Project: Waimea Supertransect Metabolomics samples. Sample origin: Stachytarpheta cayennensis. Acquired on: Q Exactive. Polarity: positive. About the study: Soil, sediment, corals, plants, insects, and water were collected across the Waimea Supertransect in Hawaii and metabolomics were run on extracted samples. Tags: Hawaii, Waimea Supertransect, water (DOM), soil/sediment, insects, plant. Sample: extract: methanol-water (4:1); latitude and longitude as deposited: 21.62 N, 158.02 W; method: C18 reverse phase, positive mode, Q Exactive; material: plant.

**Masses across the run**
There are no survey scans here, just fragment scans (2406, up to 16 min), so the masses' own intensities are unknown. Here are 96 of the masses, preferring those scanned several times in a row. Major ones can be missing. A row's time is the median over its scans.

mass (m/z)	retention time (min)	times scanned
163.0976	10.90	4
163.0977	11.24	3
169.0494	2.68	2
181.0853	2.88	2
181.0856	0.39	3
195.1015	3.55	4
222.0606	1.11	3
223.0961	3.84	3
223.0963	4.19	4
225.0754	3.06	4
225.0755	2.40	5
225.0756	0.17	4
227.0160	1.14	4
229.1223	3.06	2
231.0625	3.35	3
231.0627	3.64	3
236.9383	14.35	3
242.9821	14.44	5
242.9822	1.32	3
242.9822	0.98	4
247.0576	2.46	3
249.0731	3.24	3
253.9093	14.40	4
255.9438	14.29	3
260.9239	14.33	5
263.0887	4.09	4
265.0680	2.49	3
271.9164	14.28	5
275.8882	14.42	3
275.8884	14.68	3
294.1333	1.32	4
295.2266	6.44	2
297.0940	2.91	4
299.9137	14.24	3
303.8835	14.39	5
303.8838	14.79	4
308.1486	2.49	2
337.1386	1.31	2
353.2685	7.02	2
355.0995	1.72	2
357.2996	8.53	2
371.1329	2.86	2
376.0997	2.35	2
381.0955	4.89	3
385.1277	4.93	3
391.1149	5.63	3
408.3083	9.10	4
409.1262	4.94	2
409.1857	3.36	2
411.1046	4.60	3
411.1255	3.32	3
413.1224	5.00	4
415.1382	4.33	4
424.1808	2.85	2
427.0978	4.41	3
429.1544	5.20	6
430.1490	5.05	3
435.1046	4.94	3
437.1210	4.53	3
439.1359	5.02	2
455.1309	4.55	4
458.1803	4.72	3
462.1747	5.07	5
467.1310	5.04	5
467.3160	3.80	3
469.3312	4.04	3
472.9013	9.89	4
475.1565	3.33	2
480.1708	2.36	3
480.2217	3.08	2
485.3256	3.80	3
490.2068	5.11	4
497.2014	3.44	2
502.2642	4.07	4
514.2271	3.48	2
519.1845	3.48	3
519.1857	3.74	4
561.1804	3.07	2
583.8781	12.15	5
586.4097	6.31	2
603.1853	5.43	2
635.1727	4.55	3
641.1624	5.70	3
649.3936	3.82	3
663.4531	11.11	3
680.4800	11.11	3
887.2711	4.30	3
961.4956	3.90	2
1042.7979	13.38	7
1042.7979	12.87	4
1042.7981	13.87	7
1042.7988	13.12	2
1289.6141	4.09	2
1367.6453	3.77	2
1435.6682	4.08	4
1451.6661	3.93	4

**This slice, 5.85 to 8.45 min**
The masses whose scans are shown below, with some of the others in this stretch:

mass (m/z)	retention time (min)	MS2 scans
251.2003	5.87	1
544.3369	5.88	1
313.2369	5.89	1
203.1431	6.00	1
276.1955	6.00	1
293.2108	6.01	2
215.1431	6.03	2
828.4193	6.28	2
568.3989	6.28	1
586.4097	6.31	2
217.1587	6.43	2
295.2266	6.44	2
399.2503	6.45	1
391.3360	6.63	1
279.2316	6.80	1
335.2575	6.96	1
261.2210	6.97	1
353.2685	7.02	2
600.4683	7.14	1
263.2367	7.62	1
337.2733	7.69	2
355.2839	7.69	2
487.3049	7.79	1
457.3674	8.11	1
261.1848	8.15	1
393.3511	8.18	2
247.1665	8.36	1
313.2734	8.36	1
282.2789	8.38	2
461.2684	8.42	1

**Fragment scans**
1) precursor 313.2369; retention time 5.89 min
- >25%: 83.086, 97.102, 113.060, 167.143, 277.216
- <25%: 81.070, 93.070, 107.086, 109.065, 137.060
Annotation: Composition C18H33O4+; not identified further. Estimated probability 0.99.
Annotated peaks: 277.216 = C18H29O2+ (2 H2O lost); 167.143 = C11H19O+; 137.060 = C8H9O2+; 113.060 = C6H9O2+; 109.065 = C7H9O+; 107.086 = C8H11+; 97.102 = C7H13+; 93.070 = C7H9+; 83.086 = C6H11+; 81.070 = C6H9+

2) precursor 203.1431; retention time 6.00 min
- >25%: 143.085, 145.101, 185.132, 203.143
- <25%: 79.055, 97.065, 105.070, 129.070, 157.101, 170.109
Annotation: Composition C14H19O+; not identified further. Estimated probability 1.00.
Annotated peaks: 203.143 = precursor; 185.132 = C14H17+ (H2O lost); 157.101 = C12H13+ (C2H6O lost); 145.101 = C11H13+ (C3H6O lost); 143.085 = C11H11+ (C3H8O lost); 129.070 = C10H9+ (C4H10O lost); 105.070 = C8H9+ (C6H10O lost); 97.065 = C6H9O+; 79.055 = C6H7+

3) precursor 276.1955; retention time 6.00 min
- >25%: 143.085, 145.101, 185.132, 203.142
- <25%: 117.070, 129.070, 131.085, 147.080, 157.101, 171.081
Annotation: Composition C17H26NO2+; not identified further. Estimated probability 0.99.
Annotated peaks: 203.142 = C14H19O+ (C3H7NO lost); 185.132 = C14H17+ (C3H9NO2 lost); 157.101 = C12H13+; 147.080 = C10H11O+; 145.101 = C11H13+; 143.085 = C11H11+; 131.085 = C10H11+; 129.070 = C10H9+; 117.070 = C9H9+

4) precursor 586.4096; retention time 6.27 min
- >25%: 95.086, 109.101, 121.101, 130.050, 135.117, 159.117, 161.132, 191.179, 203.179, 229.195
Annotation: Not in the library, but it fragments like a known compound (C=C(C)C1CCC2(C(=O)OCC(N)(CO)CO)CCC3(C)C(CCC4C5(C)CCC(OC(C)=O)C(C)(C)C5CCC43C)C12) offset by -16.0313 = -CH4. Likely C35H55NO6, observed as [M+H]+. Treat the relationship as a lead only.
Annotated peaks: 229.195 = C17H25+; 203.179 = C15H23+; 191.179 = C14H23+; 161.132 = C12H17+; 159.117 = C12H15+; 135.117 = C10H15+; 121.101 = C9H13+; 109.101 = C8H13+; 95.086 = C7H11+

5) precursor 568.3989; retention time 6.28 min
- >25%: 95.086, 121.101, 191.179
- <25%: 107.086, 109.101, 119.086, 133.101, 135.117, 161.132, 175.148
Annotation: Comes out with scan 4, and the two masses fit one molecule, C35H55NO6, as [M+H]+ there and [M+H-H2O]+ here. So this ion is probably C35H54NO5+.
Annotated peaks: 191.179 = C14H23+; 175.148 = C13H19+; 161.132 = C12H17+; 135.117 = C10H15+; 133.101 = C10H13+; 121.101 = C9H13+; 119.086 = C9H11+; 109.101 = C8H13+; 107.086 = C8H11+; 95.086 = C7H11+

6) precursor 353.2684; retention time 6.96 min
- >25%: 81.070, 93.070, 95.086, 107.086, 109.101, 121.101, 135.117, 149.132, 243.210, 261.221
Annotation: Lipid MG 18:3 (C21H36O4, [M+H]+); chains and positions are not fixed. Estimated probability 0.93.
Annotated peaks: 261.221 = C18H29O+ (C3H8O3 lost); 243.210 = C18H27+; 149.132 = C11H17+; 135.117 = C10H15+; 121.101 = C9H13+; 109.101 = C8H13+; 107.086 = C8H11+; 95.086 = C7H11+; 93.070 = C7H9+; 81.070 = C6H9+

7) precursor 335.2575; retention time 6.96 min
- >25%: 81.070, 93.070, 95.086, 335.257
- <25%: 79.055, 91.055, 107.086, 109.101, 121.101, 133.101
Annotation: Comes out with scan 6, and together they fit one molecule, C21H36O4, as [M+H]+ there and [M+H-H2O]+ here. The ion is then C21H35O3+.
Annotated peaks: 335.257 = precursor; 133.101 = C10H13+; 121.101 = C9H13+; 109.101 = C8H13+; 107.086 = C8H11+; 95.086 = C7H11+; 93.070 = C7H9+; 91.055 = C7H7+; 81.070 = C6H9+; 79.055 = C6H7+

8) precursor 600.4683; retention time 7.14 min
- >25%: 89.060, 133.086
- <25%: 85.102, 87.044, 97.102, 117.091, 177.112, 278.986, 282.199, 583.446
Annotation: Formula C30H62O10, ion [M+NH4]+. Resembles Polidocanol (CCCCCCCCCCCCOCCOCCOCCOCCOCCOCCOCCOCCOCCO) but not peak for peak; possibly an isomer. Chain, branch and double-bond positions are not determined.
Annotated peaks: 177.112 = C8H17O4+; 133.086 = C6H13O3+; 117.091 = C6H13O2+; 89.060 = C4H9O2+; 85.102 = C6H13+

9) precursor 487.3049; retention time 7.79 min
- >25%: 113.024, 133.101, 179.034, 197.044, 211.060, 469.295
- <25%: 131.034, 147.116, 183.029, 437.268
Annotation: Composition C29H43O6+; not identified further. Estimated probability 1.00.
Annotated peaks: 469.295 = C29H41O5+ (H2O lost); 437.268 = C28H37O4+; 211.060 = C10H11O5+; 197.044 = C9H9O5+; 183.029 = C8H7O5+; 179.034 = C9H7O4+; 147.116 = C11H15+; 133.101 = C10H13+; 131.034 = C5H7O4+; 113.024 = C5H5O3+

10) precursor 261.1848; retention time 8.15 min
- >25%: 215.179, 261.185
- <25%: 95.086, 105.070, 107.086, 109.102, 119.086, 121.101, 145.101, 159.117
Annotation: Composition C17H25O2+; not identified further. Estimated probability 1.00.
Annotated peaks: 261.185 = precursor; 215.179 = C16H23+ (CH2O2 lost); 159.117 = C12H15+; 145.101 = C11H13+; 119.086 = C9H11+

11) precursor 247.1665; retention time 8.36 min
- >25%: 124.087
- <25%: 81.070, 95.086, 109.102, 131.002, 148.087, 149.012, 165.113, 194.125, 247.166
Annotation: Composition C12H19N6+; not identified further. Estimated probability 1.00.
Annotated peaks: 247.166 = precursor; 148.087 = C8H10N3+ (C4H9N3 lost); 124.087 = C6H10N3+

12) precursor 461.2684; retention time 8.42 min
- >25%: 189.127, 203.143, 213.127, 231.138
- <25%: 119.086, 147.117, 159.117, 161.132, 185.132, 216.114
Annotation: Best ion formula, uncertain: C30H37O4+. Estimated probability 0.50.
Annotated peaks: 231.138 = C15H19O2+; 216.114 = C14H16O2+•; 213.127 = C15H17O+; 203.143 = C14H19O+; 189.127 = C13H17O+; 185.132 = C14H17+; 161.132 = C12H17+; 159.117 = C12H15+; 147.117 = C11H15+; 119.086 = C9H11+

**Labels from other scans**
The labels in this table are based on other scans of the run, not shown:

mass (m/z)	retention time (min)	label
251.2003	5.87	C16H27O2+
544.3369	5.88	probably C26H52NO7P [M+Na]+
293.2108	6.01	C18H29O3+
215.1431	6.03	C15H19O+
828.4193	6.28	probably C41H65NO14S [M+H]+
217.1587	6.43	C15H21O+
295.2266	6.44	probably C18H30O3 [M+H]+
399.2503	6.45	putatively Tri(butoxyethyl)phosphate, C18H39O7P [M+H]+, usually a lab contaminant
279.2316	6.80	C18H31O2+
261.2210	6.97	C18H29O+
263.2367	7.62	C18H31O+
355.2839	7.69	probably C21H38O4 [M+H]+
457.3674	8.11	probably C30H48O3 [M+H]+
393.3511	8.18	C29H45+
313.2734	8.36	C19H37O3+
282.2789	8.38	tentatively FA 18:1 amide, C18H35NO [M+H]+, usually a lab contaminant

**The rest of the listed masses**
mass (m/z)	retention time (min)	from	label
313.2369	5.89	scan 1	C18H33O4+
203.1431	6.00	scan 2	C14H19O+
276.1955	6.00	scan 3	C17H26NO2+
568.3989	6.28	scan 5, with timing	probably [M+H-H2O]+ of the molecule that gives 586.4097 (C35H55NO6)
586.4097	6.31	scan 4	probably C35H55NO6 [M+H]+
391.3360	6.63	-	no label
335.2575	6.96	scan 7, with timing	probably [M+H-H2O]+ of the molecule that gives 353.2685 (MG 18:3)
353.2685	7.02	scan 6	MG 18:3, C21H36O4 [M+H]+
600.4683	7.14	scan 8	tentatively Polidocanol or an isomer, C30H62O10 [M+NH4]+, usually a lab contaminant
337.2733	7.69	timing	probably [M+H-H2O]+ of the molecule that gives 355.2839 (C21H38O4)
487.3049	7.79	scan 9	C29H43O6+
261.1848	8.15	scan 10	C17H25O2+
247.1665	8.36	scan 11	C12H19N6+
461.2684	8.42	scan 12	tentatively C30H37O4+

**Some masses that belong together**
- At 6.31 min, 2 masses probably come from one molecule, C35H55NO6: 586.4097 [M+H]+ and 568.3989 [M+H-H2O]+.
- At 7.02 min, 2 masses probably come from one molecule, MG 18:3 (C21H36O4): 353.2685 [M+H]+ and 335.2575 [M+H-H2O]+.
- At 7.69 min, 2 masses probably come from one molecule, C21H38O4: 355.2839 [M+H]+ and 337.2733 [M+H-H2O]+.